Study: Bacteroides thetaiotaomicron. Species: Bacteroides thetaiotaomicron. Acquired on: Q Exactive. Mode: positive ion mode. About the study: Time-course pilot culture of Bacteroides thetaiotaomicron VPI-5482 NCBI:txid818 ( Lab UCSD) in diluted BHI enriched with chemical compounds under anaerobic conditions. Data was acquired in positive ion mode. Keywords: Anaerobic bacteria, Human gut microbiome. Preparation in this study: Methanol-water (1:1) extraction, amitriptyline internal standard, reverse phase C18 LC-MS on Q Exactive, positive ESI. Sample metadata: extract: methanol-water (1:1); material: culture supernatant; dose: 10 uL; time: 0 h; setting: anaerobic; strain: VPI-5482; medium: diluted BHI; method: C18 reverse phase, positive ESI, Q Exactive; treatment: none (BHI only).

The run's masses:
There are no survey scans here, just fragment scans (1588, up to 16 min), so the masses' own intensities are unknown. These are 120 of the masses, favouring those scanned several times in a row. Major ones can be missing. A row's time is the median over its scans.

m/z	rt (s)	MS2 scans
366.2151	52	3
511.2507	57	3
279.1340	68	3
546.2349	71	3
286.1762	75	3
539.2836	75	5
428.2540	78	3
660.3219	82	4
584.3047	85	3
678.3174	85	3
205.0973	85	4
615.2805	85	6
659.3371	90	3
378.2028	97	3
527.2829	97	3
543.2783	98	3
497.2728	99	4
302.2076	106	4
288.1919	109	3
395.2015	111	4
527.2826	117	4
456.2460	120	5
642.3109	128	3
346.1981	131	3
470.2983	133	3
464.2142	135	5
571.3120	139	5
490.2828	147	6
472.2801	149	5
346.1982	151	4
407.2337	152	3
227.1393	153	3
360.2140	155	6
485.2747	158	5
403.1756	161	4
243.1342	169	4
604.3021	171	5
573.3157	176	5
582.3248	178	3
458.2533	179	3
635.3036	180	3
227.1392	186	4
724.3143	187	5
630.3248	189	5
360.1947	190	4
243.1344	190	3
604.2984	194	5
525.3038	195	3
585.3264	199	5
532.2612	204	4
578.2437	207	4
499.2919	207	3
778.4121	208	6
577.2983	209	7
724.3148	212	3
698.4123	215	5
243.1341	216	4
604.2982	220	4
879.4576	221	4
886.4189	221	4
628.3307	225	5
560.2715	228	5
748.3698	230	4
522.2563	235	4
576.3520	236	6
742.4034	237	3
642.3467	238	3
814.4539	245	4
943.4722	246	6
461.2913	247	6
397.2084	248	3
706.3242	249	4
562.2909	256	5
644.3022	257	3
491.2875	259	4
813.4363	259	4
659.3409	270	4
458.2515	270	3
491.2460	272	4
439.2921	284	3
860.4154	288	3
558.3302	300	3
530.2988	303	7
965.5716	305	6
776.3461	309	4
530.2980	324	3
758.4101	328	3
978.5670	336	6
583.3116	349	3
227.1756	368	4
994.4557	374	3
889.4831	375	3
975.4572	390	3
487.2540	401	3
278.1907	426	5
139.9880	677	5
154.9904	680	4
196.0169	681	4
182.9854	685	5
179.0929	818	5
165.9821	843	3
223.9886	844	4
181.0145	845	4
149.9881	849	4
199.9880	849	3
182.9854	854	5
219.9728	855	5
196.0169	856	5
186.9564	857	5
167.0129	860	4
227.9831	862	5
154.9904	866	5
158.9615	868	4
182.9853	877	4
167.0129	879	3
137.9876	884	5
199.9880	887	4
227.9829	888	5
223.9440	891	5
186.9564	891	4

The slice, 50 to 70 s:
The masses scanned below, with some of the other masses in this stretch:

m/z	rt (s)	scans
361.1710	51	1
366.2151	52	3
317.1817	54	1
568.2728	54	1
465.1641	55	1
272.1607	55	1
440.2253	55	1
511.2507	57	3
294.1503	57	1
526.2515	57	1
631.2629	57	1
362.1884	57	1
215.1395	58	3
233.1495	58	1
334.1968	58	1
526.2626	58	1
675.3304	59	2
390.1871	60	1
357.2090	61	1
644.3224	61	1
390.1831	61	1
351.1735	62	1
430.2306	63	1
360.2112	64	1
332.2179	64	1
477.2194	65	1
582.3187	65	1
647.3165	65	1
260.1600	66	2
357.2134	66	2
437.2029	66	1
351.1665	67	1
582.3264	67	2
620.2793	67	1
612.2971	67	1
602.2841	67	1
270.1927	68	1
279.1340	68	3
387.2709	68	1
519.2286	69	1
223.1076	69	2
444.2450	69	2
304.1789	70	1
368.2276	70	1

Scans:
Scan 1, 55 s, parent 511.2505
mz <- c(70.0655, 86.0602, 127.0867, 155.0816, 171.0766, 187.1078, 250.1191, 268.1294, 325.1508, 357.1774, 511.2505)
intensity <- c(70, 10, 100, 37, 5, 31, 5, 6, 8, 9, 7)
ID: [M+H]+ of C22H34N6O8; a weak lead is CC(NC(=O)C1CCCN1C(=O)CNC(=O)C1CC(O)CN1C(=O)C1CCCN1C(=O)CN)C(=O)O or something close to it. Estimated probability 0.65. Class: Polypeptides.
Peaks: 511.2505 = precursor; 357.1774 = C15H25N4O6+ (loss of C7H10N2O2); 325.1508 = C14H21N4O5+ (loss of C8H14N2O3); 268.1294 = C12H18N3O4+; 250.1191 = C12H16N3O3+; 187.1078 = C8H15N2O3+; 171.0766 = C7H11N2O3+; 155.0816 = C7H11N2O2+; 127.0867 = C6H11N2O+; 86.0602 = C4H8NO+; 70.0655 = C4H8N+

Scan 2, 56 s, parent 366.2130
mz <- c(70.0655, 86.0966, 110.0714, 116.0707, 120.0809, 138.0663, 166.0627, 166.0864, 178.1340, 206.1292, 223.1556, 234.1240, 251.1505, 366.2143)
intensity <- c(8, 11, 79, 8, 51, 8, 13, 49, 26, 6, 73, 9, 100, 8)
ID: [M+H]+ of C17H27N5O4; a weak lead is CC(C)CC(N)C(=O)NC(Cc1cnc[nH]1)C(=O)N1CCCC1C(=O)O or something close to it. Estimated probability 0.52.
Peaks: 366.2143 = precursor; 251.1505 = C12H19N4O2+ (loss of C5H9NO2); 234.1240 = C12H16N3O2+ (loss of C5H12N2O2); 223.1556 = C11H19N4O+ (loss of C6H9NO3); 206.1292 = C11H16N3O+ (loss of C6H12N2O3); 178.1340 = C10H16N3+ (loss of C7H12N2O4); 166.0864 = C9H12NO2+; 166.0627 = C9H10O3+•; 138.0663 = C6H8N3O+; 120.0809 = C8H10N+; 116.0707 = C5H10NO2+; 110.0714 = C5H8N3+; 86.0966 = C5H12N+; 70.0655 = C4H8N+
Possible structures for C17H27N5O4 [M+H]+ (probability): CC(C)CC(N)C(=O)NC(Cc1cnc[nH]1)C(=O)N1CCCC1C(=O)O, p=0.39; CCC(C)C(N)C(=O)NC(Cc1cnc[nH]1)C(=O)N1CCCC1C(=O)O, p=0.17; other, p=0.44

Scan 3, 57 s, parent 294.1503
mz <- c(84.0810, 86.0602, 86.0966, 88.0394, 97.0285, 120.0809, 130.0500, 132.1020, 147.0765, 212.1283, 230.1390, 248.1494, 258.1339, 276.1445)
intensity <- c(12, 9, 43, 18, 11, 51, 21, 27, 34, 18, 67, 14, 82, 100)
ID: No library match. Formula: undetermined. Small ions: 147.0765 C5H11N2O3+, 132.1020 C6H14NO2+, 130.0500 C5H8NO3+, 120.0809 C8H10N+, 97.0285 C5H5O2+, 88.0394 C3H6NO2+, 86.0966 C5H12N+, 86.0602 C4H8NO+, 84.0810 C5H10N+.

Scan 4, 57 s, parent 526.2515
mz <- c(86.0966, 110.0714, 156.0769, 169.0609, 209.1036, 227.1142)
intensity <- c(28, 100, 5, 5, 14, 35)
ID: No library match. Formula: undetermined. Small ions: 156.0769 C6H10N3O2+, 110.0714 C5H8N3+, 86.0966 C5H12N+.

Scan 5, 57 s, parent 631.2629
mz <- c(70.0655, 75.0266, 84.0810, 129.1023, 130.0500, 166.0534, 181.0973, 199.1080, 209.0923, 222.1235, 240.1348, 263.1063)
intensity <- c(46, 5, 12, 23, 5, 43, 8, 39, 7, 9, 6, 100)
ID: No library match. Formula: undetermined. Small ions: 129.1023 C6H13N2O+, 84.0810 C5H10N+, 70.0655 C4H8N+.

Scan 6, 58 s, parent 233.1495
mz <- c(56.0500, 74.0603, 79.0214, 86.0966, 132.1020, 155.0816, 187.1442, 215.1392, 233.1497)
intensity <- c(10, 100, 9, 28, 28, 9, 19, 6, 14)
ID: Likely formula C10H20N2O4 ([M+H]+, ion C10H21N2O4+). Estimated probability 0.99.
Peaks: 233.1497 = precursor; 215.1392 = C10H19N2O3+ (loss of H2O); 187.1442 = C9H19N2O2+ (loss of CH2O2); 155.0816 = C7H11N2O2+; 132.1020 = C6H14NO2+ (loss of C4H7NO2); 86.0966 = C5H12N+ (loss of C5H9NO4); 74.0603 = C3H8NO+ (loss of C7H13NO3); 56.0500 = C3H6N+ (loss of C7H15NO4)

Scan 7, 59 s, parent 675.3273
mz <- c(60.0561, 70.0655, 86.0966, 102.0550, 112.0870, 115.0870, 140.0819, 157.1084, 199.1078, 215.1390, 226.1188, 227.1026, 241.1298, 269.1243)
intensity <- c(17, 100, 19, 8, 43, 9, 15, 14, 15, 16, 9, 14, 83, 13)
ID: [M+H]+ of C27H46N8O12; a weak lead is CC(C)CC(NC(=O)C(CCC(=O)O)NC(=O)C(N)CCCN=C(N)N)C(=O)NC(CCC(=O)O)C(=O)NC(CCC(=O)O)C(=O)O or something close to it. Estimated probability 0.50.
Peaks: 241.1298 = C10H17N4O3+; 227.1026 = C10H15N2O4+; 226.1188 = C10H16N3O3+; 215.1390 = C10H19N2O3+; 199.1078 = C9H15N2O3+; 157.1084 = C6H13N4O+; 140.0819 = C6H10N3O+; 115.0870 = C5H11N2O+; 112.0870 = C5H10N3+; 102.0550 = C4H8NO2+; 86.0966 = C5H12N+; 70.0655 = C4H8N+

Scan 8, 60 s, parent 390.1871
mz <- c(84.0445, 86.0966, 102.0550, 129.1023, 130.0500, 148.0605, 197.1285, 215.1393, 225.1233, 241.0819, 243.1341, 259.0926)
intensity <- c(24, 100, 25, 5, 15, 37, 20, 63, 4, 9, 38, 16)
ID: [M+H]+ of C16H27N3O8; a weak lead is Leu-Glu-Glu, CC(C)CC(N)C(=O)NC(CCC(=O)O)C(=O)NC(CCC(=O)O)C(=O)O or something close to it. Estimated probability 0.52. Class: Polypeptides.
Peaks: 259.0926 = C10H15N2O6+ (loss of C6H13NO2); 243.1341 = C11H19N2O4+ (loss of C5H9NO4); 241.0819 = C10H13N2O5+ (loss of C6H15NO3); 225.1233 = C11H17N2O3+ (loss of C5H11NO5); 215.1393 = C10H19N2O3+ (loss of C6H9NO5); 197.1285 = C10H17N2O2+ (loss of C6H11NO6); 148.0605 = C5H10NO4+; 130.0500 = C5H8NO3+; 129.1023 = C6H13N2O+; 102.0550 = C4H8NO2+; 86.0966 = C5H12N+; 84.0445 = C4H6NO+
Possible structures for C16H27N3O8 [M+H]+ (probability): Leu-Glu-Glu, CC(C)CC(N)C(=O)NC(CCC(=O)O)C(=O)NC(CCC(=O)O)C(=O)O, p=0.40; Ile-Glu-Glu, CCC(C)C(N)C(=O)NC(CCC(=O)O)C(=O)NC(CCC(=O)O)C(=O)O, p=0.06; other, p=0.54

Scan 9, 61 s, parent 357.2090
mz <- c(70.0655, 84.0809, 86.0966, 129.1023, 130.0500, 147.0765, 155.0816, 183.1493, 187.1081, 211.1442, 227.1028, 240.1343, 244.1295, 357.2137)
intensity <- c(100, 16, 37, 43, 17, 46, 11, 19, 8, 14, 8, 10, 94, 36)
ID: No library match. Formula: undetermined. Small ions: 155.0816 C7H11N2O2+, 147.0765 C5H11N2O3+, 130.0500 C5H8NO3+, 129.1023 C6H13N2O+, 86.0966 C5H12N+, 84.0809 C5H10N+, 70.0655 C4H8N+.

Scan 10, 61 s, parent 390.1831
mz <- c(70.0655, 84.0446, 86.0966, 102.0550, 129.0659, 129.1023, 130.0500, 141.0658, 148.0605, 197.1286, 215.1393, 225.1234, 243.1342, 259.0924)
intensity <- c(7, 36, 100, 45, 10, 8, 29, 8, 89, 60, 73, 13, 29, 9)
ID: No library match. Tentative formulas, best first: C20H25FN3O4+, score 0.13. Small ions: 141.0658 C6H9N2O2+, 130.0500 C5H8NO3+, 129.1023 C6H13N2O+, 129.0659 C5H9N2O2+, 102.0550 C4H8NO2+, 86.0966 C5H12N+, 84.0446 C4H6NO+, 70.0655 C4H8N+.

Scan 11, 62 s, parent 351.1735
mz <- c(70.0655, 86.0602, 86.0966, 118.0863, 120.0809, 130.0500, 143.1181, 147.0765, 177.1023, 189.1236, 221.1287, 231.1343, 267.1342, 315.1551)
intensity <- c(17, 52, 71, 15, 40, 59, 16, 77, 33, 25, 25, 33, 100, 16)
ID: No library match. Formula: undetermined. Small ions: 147.0765 C5H11N2O3+, 143.1181 C7H15N2O+, 130.0500 C5H8NO3+, 120.0809 C8H10N+, 118.0863 C5H12NO2+, 86.0966 C5H12N+, 86.0602 C4H8NO+, 70.0655 C4H8N+.

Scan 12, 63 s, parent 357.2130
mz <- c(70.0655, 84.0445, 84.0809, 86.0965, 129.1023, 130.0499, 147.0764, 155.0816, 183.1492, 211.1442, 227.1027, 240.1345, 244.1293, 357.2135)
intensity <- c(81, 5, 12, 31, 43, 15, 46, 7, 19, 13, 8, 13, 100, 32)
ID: Likely formula C16H28N4O5 ([M+H]+, ion C16H29N4O5+). Estimated probability 1.00.
Peaks: 357.2135 = precursor; 244.1293 = C10H18N3O4+ (loss of C6H11NO); 240.1345 = C11H18N3O3+ (loss of C5H11NO2); 227.1027 = C10H15N2O4+ (loss of C6H14N2O); 211.1442 = C11H19N2O2+ (loss of C5H10N2O3); 183.1492 = C10H19N2O+ (loss of C6H10N2O4); 155.0816 = C7H11N2O2+; 147.0764 = C5H11N2O3+; 130.0499 = C5H8NO3+; 129.1023 = C6H13N2O+; 86.0965 = C5H12N+; 84.0809 = C5H10N+; 84.0445 = C4H6NO+; 70.0655 = C4H8N+
Possible structures for C16H28N4O5 [M+H]+ (probability): Leu-Pro-Gln, CC(C)CC(N)C(=O)N1CCCC1C(=O)NC(CCC(N)=O)C(=O)O, p=0.15; Ile-Pro-Gln, CCC(C)C(N)C(=O)N1CCCC1C(=O)NC(CCC(N)=O)C(=O)O, p=0.12; other, p=0.73

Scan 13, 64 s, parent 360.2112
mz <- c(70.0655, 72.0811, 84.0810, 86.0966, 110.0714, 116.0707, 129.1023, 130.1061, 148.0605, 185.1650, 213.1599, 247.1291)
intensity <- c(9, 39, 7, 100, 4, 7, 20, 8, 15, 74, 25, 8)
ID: Likely formula C16H29N3O6 ([M+H]+, ion C16H30N3O6+). Estimated probability 0.97.
Peaks: 247.1291 = C10H19N2O5+ (loss of C6H11NO); 213.1599 = C11H21N2O2+ (loss of C5H9NO4); 185.1650 = C10H21N2O+ (loss of C6H9NO5); 148.0605 = C5H10NO4+; 129.1023 = C6H13N2O+; 116.0707 = C5H10NO2+; 110.0714 = C5H8N3+; 86.0966 = C5H12N+; 84.0810 = C5H10N+; 72.0811 = C4H10N+; 70.0655 = C4H8N+
Possible structures for C16H29N3O6 [M+H]+ (probability): Leu-Val-Glu, CC(C)CC(N)C(=O)NC(C(=O)NC(CCC(=O)O)C(=O)O)C(C)C, p=0.18; Ile-Val-Glu, CCC(C)C(N)C(=O)NC(C(=O)NC(CCC(=O)O)C(=O)O)C(C)C, p=0.09; Val-Leu-Glu, CC(C)CC(NC(=O)C(N)C(C)C)C(=O)NC(CCC(=O)O)C(=O)O, p=0.04; other, p=0.69

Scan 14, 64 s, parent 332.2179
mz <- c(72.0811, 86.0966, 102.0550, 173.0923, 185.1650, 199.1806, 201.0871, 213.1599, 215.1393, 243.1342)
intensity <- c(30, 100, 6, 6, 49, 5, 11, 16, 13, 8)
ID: Likely formula C15H29N3O5 ([M+H]+, ion C15H30N3O5+). Estimated probability 0.97.
Peaks: 243.1342 = C11H19N2O4+ (loss of C4H11NO); 215.1393 = C10H19N2O3+ (loss of C5H11NO2); 213.1599 = C11H21N2O2+ (loss of C4H9NO3); 201.0871 = C8H13N2O4+ (loss of C7H17NO); 199.1806 = C11H23N2O+ (loss of C4H7NO4); 185.1650 = C10H21N2O+ (loss of C5H9NO4); 173.0923 = C7H13N2O3+ (loss of C8H17NO2); 102.0550 = C4H8NO2+; 86.0966 = C5H12N+; 72.0811 = C4H10N+
Possible structures for C15H29N3O5 [M+H]+ (probability): Ile-Ile-Ser, CCC(C)C(N)C(=O)NC(C(=O)NC(CO)C(=O)O)C(C)CC, p=0.09; Ile-Leu-Ser, CCC(C)C(N)C(=O)NC(CC(C)C)C(=O)NC(CO)C(=O)O, p=0.08; Leu-Ile-Ser, CCC(C)C(NC(=O)C(N)CC(C)C)C(=O)NC(CO)C(=O)O, p=0.07; Leu-Leu-Ser, CC(C)CC(N)C(=O)NC(CC(C)C)C(=O)NC(CO)C(=O)O, p=0.05; other, p=0.71

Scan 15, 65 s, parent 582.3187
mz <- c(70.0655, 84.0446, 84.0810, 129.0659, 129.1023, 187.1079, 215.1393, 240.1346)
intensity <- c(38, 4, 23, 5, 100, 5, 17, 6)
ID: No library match. Tentative formulas, best first: C32H44N3O7+, score 0.20. Small ions: 129.1023 C6H13N2O+, 129.0659 C5H9N2O2+, 84.0810 C5H10N+, 70.0655 C4H8N+.

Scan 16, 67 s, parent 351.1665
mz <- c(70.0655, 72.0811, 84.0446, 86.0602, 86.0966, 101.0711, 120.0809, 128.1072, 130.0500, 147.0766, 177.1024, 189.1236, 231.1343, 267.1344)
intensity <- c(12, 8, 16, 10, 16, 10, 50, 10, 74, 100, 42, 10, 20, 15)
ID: [M+H]+ of C16H22N4O5; probably Gly-Phe-Gln, NCC(=O)NC(Cc1ccccc1)C(=O)NC(CCC(N)=O)C(=O)O or a near isomer. Estimated probability 0.75.
Peaks: 267.1344 = C13H19N2O4+ (loss of C3H4N2O); 231.1343 = C10H19N2O4+ (loss of C6H4N2O); 189.1236 = C8H17N2O3+ (loss of C8H6N2O2); 177.1024 = C10H13N2O+ (loss of C6H10N2O4); 147.0766 = C5H11N2O3+; 130.0500 = C5H8NO3+; 128.1072 = C7H14NO+; 120.0809 = C8H10N+; 101.0711 = C4H9N2O+; 86.0966 = C5H12N+; 86.0602 = C4H8NO+; 84.0446 = C4H6NO+; 72.0811 = C4H10N+; 70.0655 = C4H8N+

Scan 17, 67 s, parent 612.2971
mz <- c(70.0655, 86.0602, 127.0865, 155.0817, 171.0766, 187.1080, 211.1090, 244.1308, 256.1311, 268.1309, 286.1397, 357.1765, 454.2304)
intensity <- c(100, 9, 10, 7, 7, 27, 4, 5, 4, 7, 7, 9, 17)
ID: Likely formula C26H41N7O10 ([M+H]+, ion C26H42N7O10+). Estimated probability 0.82. Class: Polypeptides.
Peaks: 454.2304 = C20H32N5O7+ (loss of C6H10N2O3); 286.1397 = C12H20N3O5+; 268.1309 = C13H14N7+; 256.1311 = C12H14N7+; 244.1308 = C11H14N7+; 211.1090 = C10H15N2O3+; 187.1080 = C8H15N2O3+; 171.0766 = C7H11N2O3+; 155.0817 = C7H11N2O2+; 127.0865 = C6H11N2O+; 86.0602 = C4H8NO+; 70.0655 = C4H8N+

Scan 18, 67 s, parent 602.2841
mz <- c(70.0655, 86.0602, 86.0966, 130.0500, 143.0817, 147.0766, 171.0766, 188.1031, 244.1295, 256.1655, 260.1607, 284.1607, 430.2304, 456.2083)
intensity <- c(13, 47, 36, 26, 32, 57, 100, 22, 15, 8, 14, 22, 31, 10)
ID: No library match. Formula: undetermined. Small ions: 171.0766 C7H11N2O3+, 147.0766 C5H11N2O3+, 143.0817 C6H11N2O2+, 130.0500 C5H8NO3+, 86.0966 C5H12N+, 86.0602 C4H8NO+, 70.0655 C4H8N+.

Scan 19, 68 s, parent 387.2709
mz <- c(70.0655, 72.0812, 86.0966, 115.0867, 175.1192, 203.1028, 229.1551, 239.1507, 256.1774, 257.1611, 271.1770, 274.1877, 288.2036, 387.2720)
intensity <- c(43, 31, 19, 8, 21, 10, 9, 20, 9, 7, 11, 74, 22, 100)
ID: Likely formula C17H34N6O4 ([M+H]+, ion C17H35N6O4+). Estimated probability 0.98.
Peaks: 387.2720 = precursor; 288.2036 = C12H26N5O3+ (loss of C5H9NO); 274.1877 = C11H24N5O3+ (loss of C6H11NO); 271.1770 = C12H23N4O3+ (loss of C5H12N2O); 257.1611 = C11H21N4O3+ (loss of C6H14N2O); 256.1774 = C11H22N5O2+ (loss of C6H13NO2); 239.1507 = C11H19N4O2+ (loss of C6H16N2O2); 229.1551 = C11H21N2O3+ (loss of C6H14N4O); 203.1028 = C8H15N2O4+ (loss of C9H20N4); 175.1192 = C6H15N4O2+; 115.0867 = C5H11N2O+; 86.0966 = C5H12N+; 72.0812 = C4H10N+; 70.0655 = C4H8N+
Possible structures for C17H34N6O4 [M+H]+ (probability): Val-Arg-Ile, CCC(C)C(NC(=O)C(CCCN=C(N)N)NC(=O)C(N)C(C)C)C(=O)O, p=0.10; Val-Arg-Leu, CC(C)CC(NC(=O)C(CCCN=C(N)N)NC(=O)C(N)C(C)C)C(=O)O, p=0.09; other, p=0.81

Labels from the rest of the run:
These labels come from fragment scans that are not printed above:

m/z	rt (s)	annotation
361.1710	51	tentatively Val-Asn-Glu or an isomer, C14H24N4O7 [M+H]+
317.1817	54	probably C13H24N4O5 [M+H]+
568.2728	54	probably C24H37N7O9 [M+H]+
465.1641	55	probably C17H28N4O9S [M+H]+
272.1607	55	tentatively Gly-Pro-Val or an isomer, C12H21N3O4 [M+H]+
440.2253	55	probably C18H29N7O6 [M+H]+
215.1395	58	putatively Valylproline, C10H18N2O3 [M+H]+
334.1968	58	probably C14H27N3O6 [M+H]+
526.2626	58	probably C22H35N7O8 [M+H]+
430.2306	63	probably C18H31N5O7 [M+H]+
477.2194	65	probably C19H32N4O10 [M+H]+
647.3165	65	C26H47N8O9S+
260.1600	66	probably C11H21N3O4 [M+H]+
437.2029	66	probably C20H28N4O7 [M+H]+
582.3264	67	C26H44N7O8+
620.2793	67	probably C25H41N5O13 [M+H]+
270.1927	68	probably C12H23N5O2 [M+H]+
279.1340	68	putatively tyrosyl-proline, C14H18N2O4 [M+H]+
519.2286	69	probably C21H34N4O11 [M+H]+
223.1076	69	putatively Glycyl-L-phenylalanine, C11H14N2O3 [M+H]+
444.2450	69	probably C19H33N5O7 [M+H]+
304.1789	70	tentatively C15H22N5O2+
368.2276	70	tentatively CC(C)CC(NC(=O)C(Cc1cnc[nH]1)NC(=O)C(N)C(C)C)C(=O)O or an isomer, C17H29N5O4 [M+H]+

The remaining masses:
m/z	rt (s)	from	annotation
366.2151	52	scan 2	tentatively CC(C)CC(N)C(=O)NC(Cc1cnc[nH]1)C(=O)N1CCCC1C(=O)O or an isomer, C17H27N5O4 [M+H]+
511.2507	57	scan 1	tentatively CC(NC(=O)C1CCCN1C(=O)CNC(=O)C1CC(O)CN1C(=O)C1CCCN1C(=O)CN)C(=O)O or an isomer, C22H34N6O8 [M+H]+
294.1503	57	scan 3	unknown
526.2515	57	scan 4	unknown
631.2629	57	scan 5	unknown
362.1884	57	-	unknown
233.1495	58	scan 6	probably C10H20N2O4 [M+H]+
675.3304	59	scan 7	tentatively CC(C)CC(NC(=O)C(CCC(=O)O)NC(=O)C(N)CCCN=C(N)N)C(=O)NC(CCC(=O)O)C(=O)NC(CCC(=O)O)C(=O)O or an isomer, C27H46N8O12 [M+H]+
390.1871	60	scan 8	tentatively Leu-Glu-Glu or an isomer, C16H27N3O8 [M+H]+
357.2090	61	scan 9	unknown
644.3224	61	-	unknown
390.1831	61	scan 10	unknown
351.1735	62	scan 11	unknown
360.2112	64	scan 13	probably C16H29N3O6 [M+H]+
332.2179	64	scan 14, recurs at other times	probably C15H29N3O5 [M+H]+ (perhaps background, or a peak's tail)
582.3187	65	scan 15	unknown
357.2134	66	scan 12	probably C16H28N4O5 [M+H]+
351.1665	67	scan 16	likely Gly-Phe-Gln or an isomer, C16H22N4O5 [M+H]+
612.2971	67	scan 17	probably C26H41N7O10 [M+H]+
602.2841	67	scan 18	unknown
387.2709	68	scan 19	probably C17H34N6O4 [M+H]+